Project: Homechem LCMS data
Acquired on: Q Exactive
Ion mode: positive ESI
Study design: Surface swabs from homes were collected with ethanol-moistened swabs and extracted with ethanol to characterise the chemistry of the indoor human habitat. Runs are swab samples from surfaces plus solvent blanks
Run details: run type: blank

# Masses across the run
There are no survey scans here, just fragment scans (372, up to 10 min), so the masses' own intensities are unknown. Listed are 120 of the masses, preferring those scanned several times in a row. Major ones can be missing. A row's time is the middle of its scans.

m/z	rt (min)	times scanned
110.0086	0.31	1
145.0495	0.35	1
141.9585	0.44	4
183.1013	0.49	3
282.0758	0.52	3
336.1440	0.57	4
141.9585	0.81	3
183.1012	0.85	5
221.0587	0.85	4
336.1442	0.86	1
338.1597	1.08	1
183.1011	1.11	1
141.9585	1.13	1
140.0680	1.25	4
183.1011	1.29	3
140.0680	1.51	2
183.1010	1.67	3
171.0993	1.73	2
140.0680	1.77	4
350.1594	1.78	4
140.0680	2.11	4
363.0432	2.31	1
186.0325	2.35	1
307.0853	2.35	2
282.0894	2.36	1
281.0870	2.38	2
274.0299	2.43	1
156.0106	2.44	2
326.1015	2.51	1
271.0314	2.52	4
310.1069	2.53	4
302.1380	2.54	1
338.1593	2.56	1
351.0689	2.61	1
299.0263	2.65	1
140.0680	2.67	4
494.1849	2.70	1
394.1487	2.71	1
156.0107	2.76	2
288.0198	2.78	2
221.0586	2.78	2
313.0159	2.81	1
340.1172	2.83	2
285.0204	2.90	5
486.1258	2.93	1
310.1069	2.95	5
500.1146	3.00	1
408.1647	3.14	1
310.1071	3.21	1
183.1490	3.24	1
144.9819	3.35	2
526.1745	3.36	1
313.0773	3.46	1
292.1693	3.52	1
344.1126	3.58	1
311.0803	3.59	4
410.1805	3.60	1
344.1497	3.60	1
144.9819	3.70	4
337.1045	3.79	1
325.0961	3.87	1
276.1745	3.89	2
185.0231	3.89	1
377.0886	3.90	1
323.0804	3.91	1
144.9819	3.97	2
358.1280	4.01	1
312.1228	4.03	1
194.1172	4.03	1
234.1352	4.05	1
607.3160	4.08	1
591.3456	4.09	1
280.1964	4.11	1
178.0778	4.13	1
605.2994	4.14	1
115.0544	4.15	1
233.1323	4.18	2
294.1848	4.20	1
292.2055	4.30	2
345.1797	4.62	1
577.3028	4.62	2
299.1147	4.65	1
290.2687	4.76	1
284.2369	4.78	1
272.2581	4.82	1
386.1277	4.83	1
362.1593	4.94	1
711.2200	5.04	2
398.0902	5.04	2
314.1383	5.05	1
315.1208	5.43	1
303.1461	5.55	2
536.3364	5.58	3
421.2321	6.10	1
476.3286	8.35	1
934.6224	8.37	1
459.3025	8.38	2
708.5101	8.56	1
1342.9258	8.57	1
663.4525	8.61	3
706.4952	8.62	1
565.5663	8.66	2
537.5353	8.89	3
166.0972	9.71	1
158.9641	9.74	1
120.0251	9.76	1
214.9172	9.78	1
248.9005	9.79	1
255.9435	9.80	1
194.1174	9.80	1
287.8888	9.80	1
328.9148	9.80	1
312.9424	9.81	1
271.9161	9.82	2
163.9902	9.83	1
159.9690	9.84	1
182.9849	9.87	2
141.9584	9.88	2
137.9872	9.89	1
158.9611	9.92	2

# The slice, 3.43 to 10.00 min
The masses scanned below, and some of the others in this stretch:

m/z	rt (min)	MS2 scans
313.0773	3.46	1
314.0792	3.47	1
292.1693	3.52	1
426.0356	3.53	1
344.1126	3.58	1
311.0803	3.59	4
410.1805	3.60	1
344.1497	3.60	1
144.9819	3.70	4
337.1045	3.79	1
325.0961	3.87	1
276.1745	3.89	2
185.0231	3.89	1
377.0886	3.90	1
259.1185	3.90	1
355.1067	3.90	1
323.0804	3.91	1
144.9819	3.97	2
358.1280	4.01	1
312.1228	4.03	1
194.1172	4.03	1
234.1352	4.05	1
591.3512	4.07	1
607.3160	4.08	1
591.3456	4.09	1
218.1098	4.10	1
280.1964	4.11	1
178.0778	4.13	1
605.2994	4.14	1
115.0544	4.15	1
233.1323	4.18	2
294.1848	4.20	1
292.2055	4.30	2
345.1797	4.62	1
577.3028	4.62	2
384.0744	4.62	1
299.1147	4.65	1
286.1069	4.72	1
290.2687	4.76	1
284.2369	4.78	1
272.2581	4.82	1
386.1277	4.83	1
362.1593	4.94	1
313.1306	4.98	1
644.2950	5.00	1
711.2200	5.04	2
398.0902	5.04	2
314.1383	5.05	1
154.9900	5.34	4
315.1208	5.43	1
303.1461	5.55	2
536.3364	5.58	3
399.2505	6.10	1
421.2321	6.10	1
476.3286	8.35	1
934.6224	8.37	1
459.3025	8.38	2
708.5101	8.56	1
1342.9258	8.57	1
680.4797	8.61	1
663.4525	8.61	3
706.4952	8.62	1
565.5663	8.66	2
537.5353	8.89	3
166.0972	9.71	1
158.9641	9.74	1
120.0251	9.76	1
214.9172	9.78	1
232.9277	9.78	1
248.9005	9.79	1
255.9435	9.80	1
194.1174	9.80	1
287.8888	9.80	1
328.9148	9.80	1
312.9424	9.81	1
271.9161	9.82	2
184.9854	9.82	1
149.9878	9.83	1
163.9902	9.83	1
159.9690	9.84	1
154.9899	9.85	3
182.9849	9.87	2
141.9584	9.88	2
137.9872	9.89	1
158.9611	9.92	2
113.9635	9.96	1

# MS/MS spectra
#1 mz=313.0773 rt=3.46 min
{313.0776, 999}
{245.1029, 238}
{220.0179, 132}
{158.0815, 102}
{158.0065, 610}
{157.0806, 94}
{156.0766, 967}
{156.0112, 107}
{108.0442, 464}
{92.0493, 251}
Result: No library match. Ranked ion formulas (unconfirmed): C11H13N4O7+, score 0.38. Fragments with one fitting formula: 156.0766 C6H10N3O2+, 108.0442 C6H6NO+, 92.0493 C6H6N+.

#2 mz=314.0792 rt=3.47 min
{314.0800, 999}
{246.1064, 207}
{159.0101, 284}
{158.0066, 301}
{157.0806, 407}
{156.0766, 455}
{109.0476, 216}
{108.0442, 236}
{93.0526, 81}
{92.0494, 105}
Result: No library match. Formula: undetermined. Fragments with one fitting formula: 156.0766 C6H10N3O2+, 108.0442 C6H6NO+, 92.0494 C6H6N+.

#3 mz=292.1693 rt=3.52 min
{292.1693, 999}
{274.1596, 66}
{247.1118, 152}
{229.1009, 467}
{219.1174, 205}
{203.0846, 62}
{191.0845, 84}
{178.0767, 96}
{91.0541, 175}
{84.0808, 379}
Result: C20H22NO+; most likely C20H21NO as [M+H]+. No structure assigned. (p = 0.93). Likely class: Dibenzocycloheptenes.
Peaks: 84.0808 C5H10N+; 91.0541 C7H7+; 178.0767 C14H10+•; 191.0845 C15H11+; 203.0846 C16H11+; 219.1174 C17H15+; 229.1009 C18H13+; 247.1118 C18H15O+; 274.1596 C20H20N+; 292.1693 C20H22NO+ (precursor)
Possible structures for C20H21NO [M+H]+ (probability): CN(C)CCC=C1c2ccccc2C2OC2c2ccccc21, p=0.24; CN(C)CCC=C1c2ccccc2CC(=O)c2ccccc21 (in silico), p=0.14; not listed, p=0.62

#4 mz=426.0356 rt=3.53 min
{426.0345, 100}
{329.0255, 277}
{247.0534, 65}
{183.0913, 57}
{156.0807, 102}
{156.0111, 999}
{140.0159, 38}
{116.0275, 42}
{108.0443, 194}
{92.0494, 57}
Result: C15H16N5O4S3+; most likely C15H15N5O4S3 as [M+H]+. No structure assigned. (p = 1.00).
Peaks: 92.0494 C6H6N+; 108.0443 C6H6NO+; 116.0275 C3H6N3S+; 156.0111 C6H6NO2S+; 156.0807 C11H10N+; 247.0534 C12H11N2O2S+; 426.0345 C15H16N5O4S3+ (precursor)
Possible structures for C15H15N5O4S3 [M+H]+ (probability): Cc1nnc(NS(=O)(=O)c2ccc(NS(=O)(=O)c3ccc(N)cc3)cc2)s1 (in silico), p=0.22; not listed, p=0.78

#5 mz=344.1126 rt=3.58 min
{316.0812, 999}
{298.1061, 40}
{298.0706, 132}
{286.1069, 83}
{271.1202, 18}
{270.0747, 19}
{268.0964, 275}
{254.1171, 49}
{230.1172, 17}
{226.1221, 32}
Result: C18H18NO6+; most likely C18H17NO6 as [M+H]+. No structure assigned. (p = 0.70).
Peaks: 254.1171 C16H16NO2+; 268.0964 C16H14NO3+; 286.1069 C16H16NO4+; 298.0706 C16H12NO5+; 298.1061 C17H16NO4+; 316.0812 C16H14NO6+

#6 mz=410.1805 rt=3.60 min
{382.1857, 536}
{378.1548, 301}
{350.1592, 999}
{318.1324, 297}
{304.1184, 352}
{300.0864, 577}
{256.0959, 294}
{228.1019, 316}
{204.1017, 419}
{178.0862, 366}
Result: C20H28NO8+; most likely C20H27NO8 as [M+H]+. No structure assigned. (p = 0.83).
Peaks: 178.0862 C10H12NO2+; 204.1017 C12H14NO2+; 228.1019 C14H14NO2+; 304.1184 C16H18NO5+; 318.1324 C17H20NO5+; 350.1592 C18H24NO6+; 378.1548 C19H24NO7+; 382.1857 C19H28NO7+

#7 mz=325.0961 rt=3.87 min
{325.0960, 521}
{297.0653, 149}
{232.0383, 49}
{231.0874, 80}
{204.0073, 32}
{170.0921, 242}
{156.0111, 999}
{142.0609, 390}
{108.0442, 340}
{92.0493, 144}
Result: C13H17N4O4S+; most likely C13H16N4O4S as [M+H]+. No structure assigned. (p = 1.00). Likely class: Benzene and substituted derivatives.
Peaks: 92.0493 C6H6N+; 108.0442 C6H6NO+; 142.0609 C5H8N3O2+; 156.0111 C6H6NO2S+; 170.0921 C7H12N3O2+; 231.0874 C11H11N4O2+; 232.0383 C7H10N3O4S+; 297.0653 C11H13N4O4S+; 325.0960 C13H17N4O4S+ (precursor)
Possible structures for C13H16N4O4S [M+H]+ (probability): CCOc1nc(NS(=O)(=O)c2ccc(N)cc2)cc(OC)n1 (in silico), p=0.09; CCOc1cc(NS(=O)(=O)c2ccc(N)cc2)nc(OC)n1 (in silico), p=0.05; CCOc1cc(OC)nc(NS(=O)(=O)c2ccc(N)cc2)n1 (in silico), p=0.03; not listed, p=0.83

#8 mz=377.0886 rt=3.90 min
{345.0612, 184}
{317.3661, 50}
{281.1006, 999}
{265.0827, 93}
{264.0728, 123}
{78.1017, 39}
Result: C14H18N4NaO5S+; most likely C14H18N4O5S as [M+Na]+. No structure assigned. This ion alone may not settle the call. (p = 0.90).
Peaks: 264.0728 C12H12N2O5+•; 281.1006 C13H14N4NaO2+

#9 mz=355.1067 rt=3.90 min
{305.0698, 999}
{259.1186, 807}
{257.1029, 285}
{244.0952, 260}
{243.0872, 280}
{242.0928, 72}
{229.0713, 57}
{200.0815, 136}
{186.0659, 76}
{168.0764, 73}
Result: Elutes with scan 8, and the two masses fit one molecule, C14H18N4O5S, as [M+Na]+ there and [M+H]+ here. The ion is then C14H19N4O5S+.
Peaks: 168.0764 C7H10N3O2+; 186.0659 C10H8N3O+; 200.0815 C11H10N3O+; 229.0713 C11H9N4O2+; 242.0928 C13H12N3O2+; 243.0872 C12H11N4O2+; 244.0952 C12H12N4O2+•; 257.1029 C13H13N4O2+; 259.1186 C13H15N4O2+; 305.0698 C13H13N4O3S+

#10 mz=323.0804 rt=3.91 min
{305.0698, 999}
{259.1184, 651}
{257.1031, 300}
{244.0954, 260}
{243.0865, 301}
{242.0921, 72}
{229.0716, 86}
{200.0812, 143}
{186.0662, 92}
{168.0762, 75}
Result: C13H15N4O4S+; most likely C13H14N4O4S as [M+H]+. No structure assigned. (p = 0.98).
Peaks: 168.0762 C7H10N3O2+; 186.0662 C10H8N3O+; 200.0812 C11H10N3O+; 229.0716 C11H9N4O2+; 242.0921 C13H12N3O2+; 243.0865 C12H11N4O2+; 244.0954 C12H12N4O2+•; 257.1031 C13H13N4O2+; 259.1184 C13H15N4O2+; 305.0698 C13H13N4O3S+

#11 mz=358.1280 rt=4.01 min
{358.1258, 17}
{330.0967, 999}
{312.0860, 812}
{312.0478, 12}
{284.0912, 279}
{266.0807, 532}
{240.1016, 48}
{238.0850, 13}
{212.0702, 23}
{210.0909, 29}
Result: Best ion formula, uncertain: C19H20NO6+. (p = 0.88).
Peaks: 240.1016 C15H14NO2+; 266.0807 C16H12NO3+; 284.0912 C16H14NO4+; 312.0860 C17H14NO5+; 330.0967 C17H16NO6+; 358.1258 C19H20NO6+ (precursor)

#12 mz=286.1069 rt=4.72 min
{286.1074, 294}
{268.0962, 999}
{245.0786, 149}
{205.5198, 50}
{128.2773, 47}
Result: The ion is C16H16NO4+. This ion alone may not settle the call. (p = 0.93).
Peaks: 268.0962 C16H14NO3+; 286.1074 C16H16NO4+ (precursor)

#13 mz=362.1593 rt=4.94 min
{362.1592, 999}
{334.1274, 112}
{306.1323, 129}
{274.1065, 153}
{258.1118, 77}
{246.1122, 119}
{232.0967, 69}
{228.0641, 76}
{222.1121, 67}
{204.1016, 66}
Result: Best ion formula, uncertain: C19H24NO6+. (p = 0.78).
Peaks: 204.1016 C12H14NO2+; 222.1121 C12H16NO3+; 232.0967 C13H14NO3+; 246.1122 C14H16NO3+; 258.1118 C15H16NO3+; 274.1065 C15H16NO4+; 306.1323 C16H20NO5+; 334.1274 C17H20NO6+; 362.1592 C19H24NO6+ (precursor)

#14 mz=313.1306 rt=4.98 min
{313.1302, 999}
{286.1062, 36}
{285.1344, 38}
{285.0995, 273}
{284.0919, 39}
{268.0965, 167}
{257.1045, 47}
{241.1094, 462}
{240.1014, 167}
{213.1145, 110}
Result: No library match. Ranked ion formulas (unconfirmed): C15H22ClN2O3+, score 0.09. Neutral losses: C2H4 to 285.0995.

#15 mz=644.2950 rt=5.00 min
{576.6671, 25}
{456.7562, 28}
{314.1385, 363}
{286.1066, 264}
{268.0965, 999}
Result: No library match. Ranked ion formulas (unconfirmed): C32H48NNaO9P+, score 0.13.

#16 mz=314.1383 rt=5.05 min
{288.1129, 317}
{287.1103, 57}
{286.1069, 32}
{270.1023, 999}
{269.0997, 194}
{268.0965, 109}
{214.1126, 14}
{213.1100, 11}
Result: The ion is C18H20NO4+. Some main peaks are unassigned, so the spectrum may be mixed.

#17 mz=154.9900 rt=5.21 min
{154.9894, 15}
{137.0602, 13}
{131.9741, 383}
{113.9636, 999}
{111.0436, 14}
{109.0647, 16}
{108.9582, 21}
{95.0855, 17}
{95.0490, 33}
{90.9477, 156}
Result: Probably not a sample metabolite as such: iron adduct ion, FeC4H7N2O+. (p = 0.86)

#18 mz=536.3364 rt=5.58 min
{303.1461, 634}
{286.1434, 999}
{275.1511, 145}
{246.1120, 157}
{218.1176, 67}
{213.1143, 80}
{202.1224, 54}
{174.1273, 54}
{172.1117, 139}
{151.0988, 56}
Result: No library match. Ranked ion formulas (unconfirmed): C33H46NO5+, score 0.83. If C33H46NO5+: peaks explained: 286.1434 C17H20NO3+, 246.1120 C14H16NO3+, 218.1176 C13H16NO2+, 202.1224 C13H16NO+, 174.1273 C12H16N+, 172.1117 C12H14N+.

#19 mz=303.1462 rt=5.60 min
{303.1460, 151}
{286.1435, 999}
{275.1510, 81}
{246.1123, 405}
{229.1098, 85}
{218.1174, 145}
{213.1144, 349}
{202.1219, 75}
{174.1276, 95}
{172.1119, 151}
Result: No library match. Ranked ion formulas (unconfirmed): C13H24N2O4P+, score 0.36. Fragments with one fitting formula: 174.1276 C12H16N+, 172.1119 C12H14N+.

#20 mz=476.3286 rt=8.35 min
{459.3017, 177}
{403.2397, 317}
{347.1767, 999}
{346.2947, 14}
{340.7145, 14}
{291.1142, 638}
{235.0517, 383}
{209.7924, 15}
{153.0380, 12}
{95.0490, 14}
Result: [M+NH4]+ of C28H43O3P; best candidate, uncertain: bis(2,4-ditert-butylphenyl) hydrogen phosphite, CC(C)(C)c1ccc(OP(O)Oc2ccc(C(C)(C)C)cc2C(C)(C)C)c(C(C)(C)C)c1. (p = 0.57). Likely class: Benzene and substituted derivatives.
Peaks: 235.0517 C12H12O3P+; 291.1142 C16H20O3P+; 347.1767 C20H28O3P+; 403.2397 C24H36O3P+; 459.3017 C28H44O3P+
Possible structures for C28H43O3P [M+NH4]+ (probability): bis(2,4-ditert-butylphenyl) hydrogen phosphite, CC(C)(C)c1ccc(OP(O)Oc2ccc(C(C)(C)C)cc2C(C)(C)C)c(C(C)(C)C)c1, p=0.57; not listed, p=0.43

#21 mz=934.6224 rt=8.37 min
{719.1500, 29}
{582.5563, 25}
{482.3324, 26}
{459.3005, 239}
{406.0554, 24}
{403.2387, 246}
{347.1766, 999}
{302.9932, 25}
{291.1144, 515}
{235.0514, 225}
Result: Comes out with scan 20, and together they fit one molecule, C28H43O3P, as [M+NH4]+ there and [2M+NH4]+ here. [2M+NH4]+ of C28H43O3P; best candidate, uncertain: bis(2,4-ditert-butylphenyl) hydrogen phosphite, CC(C)(C)c1ccc(OP(O)Oc2ccc(C(C)(C)C)cc2C(C)(C)C)c(C(C)(C)C)c1. This ion alone may not settle the call. (p = 0.52).
Peaks: 235.0514 C12H12O3P+; 291.1144 C16H20O3P+; 347.1766 C20H28O3P+; 403.2387 C24H36O3P+

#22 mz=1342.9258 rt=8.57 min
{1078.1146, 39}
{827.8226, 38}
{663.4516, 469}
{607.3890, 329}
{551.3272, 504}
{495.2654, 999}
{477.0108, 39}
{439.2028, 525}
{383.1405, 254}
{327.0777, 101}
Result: [2M+NH4]+ of C42H63O4P; best candidate, uncertain: Tris(2,4-di-tert-butylphenyl)phosphate, CC(C)(C)c1ccc(OP(=O)(Oc2ccc(C(C)(C)C)cc2C(C)(C)C)Oc2ccc(C(C)(C)C)cc2C(C)(C)C)c(C(C)(C)C)c1. This ion alone may not settle the call. (p = 0.63).
Peaks: 327.0777 C18H16O4P+; 383.1405 C22H24O4P+; 439.2028 C26H32O4P+; 495.2654 C30H40O4P+

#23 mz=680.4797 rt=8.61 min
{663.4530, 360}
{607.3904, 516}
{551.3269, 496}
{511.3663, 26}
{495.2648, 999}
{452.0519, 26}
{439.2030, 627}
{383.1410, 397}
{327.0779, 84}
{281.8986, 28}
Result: Elutes with scan 22, and together they fit one molecule, C42H63O4P, as [2M+NH4]+ there and [M+NH4]+ here. Likely Tris(2,4-di-tert-butylphenyl)phosphate, CC(C)(C)c1ccc(OP(=O)(Oc2ccc(C(C)(C)C)cc2C(C)(C)C)Oc2ccc(C(C)(C)C)cc2C(C)(C)C)c(C(C)(C)C)c1 (C42H63O4P, [M+NH4]+). (p = 0.84). Likely class: Organic phosphoric acids and derivatives.
Peaks: 327.0779 C18H16O4P+; 383.1410 C22H24O4P+; 439.2030 C26H32O4P+; 495.2648 C30H40O4P+; 551.3269 C34H48O4P+; 607.3904 C38H56O4P+; 663.4530 C42H64O4P+
Possible structures for C42H63O4P [M+NH4]+ (probability): Tris(2,4-di-tert-butylphenyl)phosphate, CC(C)(C)c1ccc(OP(=O)(Oc2ccc(C(C)(C)C)cc2C(C)(C)C)Oc2ccc(C(C)(C)C)cc2C(C)(C)C)c(C(C)(C)C)c1, p=0.84; not listed, p=0.16

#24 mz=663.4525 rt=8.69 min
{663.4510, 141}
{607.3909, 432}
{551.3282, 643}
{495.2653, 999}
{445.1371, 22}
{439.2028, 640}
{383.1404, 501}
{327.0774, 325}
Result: Elutes with scan 23, and together they fit one molecule, C42H63O4P, as [M+NH4]+ there and [M+H]+ here. Level 2: Tris(2,4-di-tert-butylphenyl)phosphate | C42H63O4P | [M+H]+ | CC(C)(C)c1ccc(OP(=O)(Oc2ccc(C(C)(C)C)cc2C(C)(C)C)Oc2ccc(C(C)(C)C)cc2C(C)(C)C)c(C(C)(C)C)c1.
Peaks: 383.1404 C22H24O4P+; 439.2028 C26H32O4P+; 495.2653 C30H40O4P+; 551.3282 C34H48O4P+; 607.3909 C38H56O4P+; 663.4510 C42H64O4P+ (precursor)

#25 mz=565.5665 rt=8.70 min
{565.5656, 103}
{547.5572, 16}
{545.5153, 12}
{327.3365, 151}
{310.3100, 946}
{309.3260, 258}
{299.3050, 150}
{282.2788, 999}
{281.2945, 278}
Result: Likely N-[2-(hexadecanoylamino)ethyl]octadecanamide, CCCCCCCCCCCCCCCCCC(=O)NCCNC(=O)CCCCCCCCCCCCCCC or a close isomer (C36H72N2O2, [M+H]+). (p = 0.73). Likely class: Fatty Acyls.
Peaks: 281.2945 C18H37N2+; 282.2788 C18H36NO+; 299.3050 C18H39N2O+; 309.3260 C20H41N2+; 310.3100 C20H40NO+; 327.3365 C20H43N2O+; 565.5656 C36H73N2O2+ (precursor)

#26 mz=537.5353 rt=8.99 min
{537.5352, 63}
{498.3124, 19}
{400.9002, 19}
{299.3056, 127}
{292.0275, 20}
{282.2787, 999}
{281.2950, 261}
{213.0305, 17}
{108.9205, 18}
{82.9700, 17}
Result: Likely N-[2-(hexadecanoylamino)ethyl]hexadecanamide, CCCCCCCCCCCCCCCC(=O)NCCNC(=O)CCCCCCCCCCCCCCC or a close isomer (C34H68N2O2, [M+H]+). (p = 0.72).
Peaks: 281.2950 C18H37N2+; 282.2787 C18H36NO+; 299.3056 C18H39N2O+; 537.5352 C34H69N2O2+ (precursor)

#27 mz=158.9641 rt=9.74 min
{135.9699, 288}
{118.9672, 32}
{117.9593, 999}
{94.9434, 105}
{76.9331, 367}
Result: Likely salt cluster ion. (p = 0.80)

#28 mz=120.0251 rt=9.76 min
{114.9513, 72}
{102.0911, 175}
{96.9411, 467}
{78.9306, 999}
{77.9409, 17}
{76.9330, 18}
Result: Likely inorganic or metal-containing ion. (p = 0.80)

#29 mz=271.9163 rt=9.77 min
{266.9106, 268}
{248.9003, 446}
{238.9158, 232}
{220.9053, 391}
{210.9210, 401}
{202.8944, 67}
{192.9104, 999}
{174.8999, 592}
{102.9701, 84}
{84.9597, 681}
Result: Likely inorganic or metal-containing ion. (p = 0.80)

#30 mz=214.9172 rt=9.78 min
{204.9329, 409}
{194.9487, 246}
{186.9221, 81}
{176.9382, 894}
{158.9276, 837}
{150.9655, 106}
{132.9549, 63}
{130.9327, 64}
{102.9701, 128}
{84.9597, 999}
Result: Likely inorganic or metal-containing ion. (p = 0.80)

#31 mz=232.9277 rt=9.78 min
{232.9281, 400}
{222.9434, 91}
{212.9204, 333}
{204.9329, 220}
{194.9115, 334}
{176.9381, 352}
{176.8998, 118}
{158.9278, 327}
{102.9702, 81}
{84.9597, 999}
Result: Likely inorganic or metal-containing ion. (p = 0.80)

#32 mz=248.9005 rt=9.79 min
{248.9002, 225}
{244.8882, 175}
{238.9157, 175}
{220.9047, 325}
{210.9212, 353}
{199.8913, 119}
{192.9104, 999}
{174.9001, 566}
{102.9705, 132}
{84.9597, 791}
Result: Likely inorganic or metal-containing ion. (p = 0.80)

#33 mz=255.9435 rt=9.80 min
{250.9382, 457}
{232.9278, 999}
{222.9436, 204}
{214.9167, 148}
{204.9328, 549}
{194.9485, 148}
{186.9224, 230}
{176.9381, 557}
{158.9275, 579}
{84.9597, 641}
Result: Likely inorganic or metal-containing ion. (p = 0.80)

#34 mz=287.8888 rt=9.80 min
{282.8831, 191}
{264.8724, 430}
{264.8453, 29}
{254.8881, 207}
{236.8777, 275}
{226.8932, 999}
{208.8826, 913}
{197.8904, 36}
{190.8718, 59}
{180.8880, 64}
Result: Likely inorganic or metal-containing ion. (p = 0.80)

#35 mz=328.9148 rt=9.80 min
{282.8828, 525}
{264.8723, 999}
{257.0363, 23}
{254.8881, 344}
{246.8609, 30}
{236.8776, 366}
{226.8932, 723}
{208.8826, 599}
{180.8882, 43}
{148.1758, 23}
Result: Likely inorganic or metal-containing ion. (p = 0.80)

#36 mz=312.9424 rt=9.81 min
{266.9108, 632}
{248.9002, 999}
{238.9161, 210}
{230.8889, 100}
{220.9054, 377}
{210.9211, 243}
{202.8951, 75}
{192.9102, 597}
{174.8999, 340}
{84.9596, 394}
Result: Likely inorganic or metal-containing ion. (p = 0.80)

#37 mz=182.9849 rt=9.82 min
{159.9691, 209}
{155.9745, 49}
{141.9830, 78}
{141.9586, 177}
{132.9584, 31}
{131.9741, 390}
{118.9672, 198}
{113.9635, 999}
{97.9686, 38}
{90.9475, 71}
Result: Likely inorganic or metal-containing ion. (p = 0.80)

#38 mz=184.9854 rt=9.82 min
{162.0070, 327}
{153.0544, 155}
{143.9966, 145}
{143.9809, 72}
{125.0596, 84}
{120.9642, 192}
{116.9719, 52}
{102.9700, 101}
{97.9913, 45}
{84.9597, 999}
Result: Likely inorganic or metal-containing ion. This scan alone may not settle the call. (p = 0.78)

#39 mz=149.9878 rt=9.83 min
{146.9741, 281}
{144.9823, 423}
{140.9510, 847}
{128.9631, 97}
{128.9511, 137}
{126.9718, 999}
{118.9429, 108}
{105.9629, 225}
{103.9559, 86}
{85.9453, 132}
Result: Likely inorganic or metal-containing ion. (p = 0.80)

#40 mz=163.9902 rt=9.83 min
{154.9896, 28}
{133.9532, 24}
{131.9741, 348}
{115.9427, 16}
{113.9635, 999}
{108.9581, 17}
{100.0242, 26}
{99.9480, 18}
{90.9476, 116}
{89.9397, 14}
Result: Likely inorganic or metal-containing ion. (p = 0.80)

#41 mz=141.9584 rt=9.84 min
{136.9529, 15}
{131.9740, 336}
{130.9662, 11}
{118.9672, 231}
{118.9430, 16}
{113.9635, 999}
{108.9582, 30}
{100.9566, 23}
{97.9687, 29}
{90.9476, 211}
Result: Likely inorganic or metal-containing ion. (p = 0.80)

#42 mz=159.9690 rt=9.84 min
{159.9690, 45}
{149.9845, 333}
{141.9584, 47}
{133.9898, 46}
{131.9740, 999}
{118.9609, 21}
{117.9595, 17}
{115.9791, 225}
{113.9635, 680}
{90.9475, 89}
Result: Likely inorganic or metal-containing ion. (p = 0.80)

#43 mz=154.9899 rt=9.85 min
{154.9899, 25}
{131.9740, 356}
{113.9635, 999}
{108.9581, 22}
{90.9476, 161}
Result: Likely inorganic or metal-containing ion. (p = 0.80)

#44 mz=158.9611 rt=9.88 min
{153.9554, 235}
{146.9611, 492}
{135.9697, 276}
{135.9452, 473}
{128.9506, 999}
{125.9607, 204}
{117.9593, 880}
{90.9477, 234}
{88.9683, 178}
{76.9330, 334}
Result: Likely inorganic or metal-containing ion. (p = 0.80)

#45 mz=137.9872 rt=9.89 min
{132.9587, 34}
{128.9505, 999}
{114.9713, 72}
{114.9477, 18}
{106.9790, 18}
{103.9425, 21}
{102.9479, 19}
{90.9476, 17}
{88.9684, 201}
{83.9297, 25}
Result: Likely inorganic or metal-containing ion. (p = 0.80)

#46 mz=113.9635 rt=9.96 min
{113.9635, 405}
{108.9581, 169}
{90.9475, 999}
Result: Likely inorganic or metal-containing ion. This scan alone may not settle the call. (p = 0.78)

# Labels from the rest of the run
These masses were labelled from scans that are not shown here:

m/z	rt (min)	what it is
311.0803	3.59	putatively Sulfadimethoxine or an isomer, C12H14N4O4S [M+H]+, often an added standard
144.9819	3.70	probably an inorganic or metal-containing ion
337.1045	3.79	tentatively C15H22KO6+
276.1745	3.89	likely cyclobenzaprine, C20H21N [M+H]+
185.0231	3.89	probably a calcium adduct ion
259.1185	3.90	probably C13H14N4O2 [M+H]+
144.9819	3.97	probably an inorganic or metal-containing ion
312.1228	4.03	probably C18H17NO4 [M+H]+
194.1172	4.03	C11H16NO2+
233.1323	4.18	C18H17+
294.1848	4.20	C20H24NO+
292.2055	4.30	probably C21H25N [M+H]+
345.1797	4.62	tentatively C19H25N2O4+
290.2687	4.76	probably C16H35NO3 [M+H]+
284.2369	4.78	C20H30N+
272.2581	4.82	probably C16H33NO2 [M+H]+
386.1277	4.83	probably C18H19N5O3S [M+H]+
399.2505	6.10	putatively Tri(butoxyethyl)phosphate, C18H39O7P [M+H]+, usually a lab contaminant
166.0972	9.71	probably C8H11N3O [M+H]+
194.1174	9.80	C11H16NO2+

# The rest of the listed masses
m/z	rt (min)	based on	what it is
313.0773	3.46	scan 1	unlabelled
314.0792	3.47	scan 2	unlabelled
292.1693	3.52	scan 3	probably C20H21NO [M+H]+
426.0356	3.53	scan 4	probably C15H15N5O4S3 [M+H]+
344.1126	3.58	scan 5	probably C18H17NO6 [M+H]+
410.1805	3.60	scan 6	probably C20H27NO8 [M+H]+
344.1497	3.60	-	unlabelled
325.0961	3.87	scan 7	probably C13H16N4O4S [M+H]+
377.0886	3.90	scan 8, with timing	probably [M+Na]+ of the molecule that gives 355.1067 (C14H18N4O5S)
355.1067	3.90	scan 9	probably C14H18N4O5S [M+H]+
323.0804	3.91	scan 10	probably C13H14N4O4S [M+H]+
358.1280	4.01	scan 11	tentatively C19H20NO6+
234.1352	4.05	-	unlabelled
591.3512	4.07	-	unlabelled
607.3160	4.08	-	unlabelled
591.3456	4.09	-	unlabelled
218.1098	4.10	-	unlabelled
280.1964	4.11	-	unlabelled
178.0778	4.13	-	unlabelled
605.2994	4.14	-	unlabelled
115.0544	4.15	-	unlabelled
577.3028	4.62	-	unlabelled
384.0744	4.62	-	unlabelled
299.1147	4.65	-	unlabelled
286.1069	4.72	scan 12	probably C16H16NO4+
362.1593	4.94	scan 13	tentatively C19H24NO6+
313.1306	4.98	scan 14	unlabelled
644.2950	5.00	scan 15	unlabelled
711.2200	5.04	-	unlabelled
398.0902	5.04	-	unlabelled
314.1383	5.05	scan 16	probably C18H20NO4+ (the spectrum may be mixed)
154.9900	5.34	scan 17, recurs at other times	probably an iron adduct ion (perhaps background, or a peak's tail)
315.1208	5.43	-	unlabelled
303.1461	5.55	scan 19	unlabelled
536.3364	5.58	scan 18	unlabelled
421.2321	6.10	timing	probably [M+Na]+ of the molecule that gives 399.2505 (putatively Tri(butoxyethyl)phosphate), usually a lab contaminant
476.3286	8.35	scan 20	tentatively bis(2,4-ditert-butylphenyl) hydrogen phosphite, C28H43O3P [M+NH4]+, usually a lab contaminant
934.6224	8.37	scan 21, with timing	probably [2M+NH4]+ of the molecule that gives 476.3286 (C28H43O3P), usually a lab contaminant
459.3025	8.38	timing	probably [M+H]+ of the molecule that gives 476.3286 (C28H43O3P), usually a lab contaminant
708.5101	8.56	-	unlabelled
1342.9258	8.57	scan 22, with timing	probably [2M+NH4]+ of the molecule that gives 663.4525 (putatively Tris(2,4-di-tert-butylphenyl)phosphate), usually a lab contaminant
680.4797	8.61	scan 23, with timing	probably [M+NH4]+ of the molecule that gives 663.4525 (putatively Tris(2,4-di-tert-butylphenyl)phosphate), usually a lab contaminant
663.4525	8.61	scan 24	putatively Tris(2,4-di-tert-butylphenyl)phosphate, C42H63O4P [M+H]+, usually a lab contaminant
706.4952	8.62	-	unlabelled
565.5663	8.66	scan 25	likely N-[2-(hexadecanoylamino)ethyl]octadecanamide or an isomer, C36H72N2O2 [M+H]+, usually a lab contaminant
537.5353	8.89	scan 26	likely N-[2-(hexadecanoylamino)ethyl]hexadecanamide or an isomer, C34H68N2O2 [M+H]+, usually a lab contaminant
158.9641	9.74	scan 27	probably a salt cluster ion
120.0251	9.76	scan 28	probably an inorganic or metal-containing ion
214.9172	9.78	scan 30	probably an inorganic or metal-containing ion
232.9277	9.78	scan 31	probably an inorganic or metal-containing ion
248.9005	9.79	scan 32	probably an inorganic or metal-containing ion
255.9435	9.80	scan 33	probably an inorganic or metal-containing ion
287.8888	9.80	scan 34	probably an inorganic or metal-containing ion
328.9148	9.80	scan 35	probably an inorganic or metal-containing ion
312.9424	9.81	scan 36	probably an inorganic or metal-containing ion
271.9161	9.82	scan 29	probably an inorganic or metal-containing ion
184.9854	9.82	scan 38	probably an inorganic or metal-containing ion
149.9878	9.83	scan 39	probably an inorganic or metal-containing ion
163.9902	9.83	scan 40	probably an inorganic or metal-containing ion
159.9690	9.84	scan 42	probably an inorganic or metal-containing ion
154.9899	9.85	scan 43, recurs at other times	probably an inorganic or metal-containing ion (perhaps background, or a peak's tail)
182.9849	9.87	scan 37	probably an inorganic or metal-containing ion
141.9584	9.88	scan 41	probably an inorganic or metal-containing ion
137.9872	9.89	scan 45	probably an inorganic or metal-containing ion
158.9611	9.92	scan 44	probably an inorganic or metal-containing ion
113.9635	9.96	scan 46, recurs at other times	probably an inorganic or metal-containing ion (perhaps background, or a peak's tail)

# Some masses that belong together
- At 3.90 min, 2 masses probably come from one molecule, C14H18N4O5S: 355.1067 [M+H]+ and 377.0886 [M+Na]+.
- At 6.10 min, 2 masses probably come from one molecule, putatively Tri(butoxyethyl)phosphate (C18H39O7P), usually a lab contaminant: 399.2505 [M+H]+ and 421.2321 [M+Na]+.
- At 8.35 min, 3 masses probably come from one molecule, tentatively bis(2,4-ditert-butylphenyl) hydrogen phosphite (C28H43O3P), usually a lab contaminant: 476.3286 [M+NH4]+, 459.3025 [M+H]+ and 934.6224 [2M+NH4]+.
- At 8.61 min, 3 masses probably come from one molecule, putatively Tris(2,4-di-tert-butylphenyl)phosphate (C42H63O4P), usually a lab contaminant: 663.4525 [M+H]+, 680.4797 [M+NH4]+ and 1342.9258 [2M+NH4]+.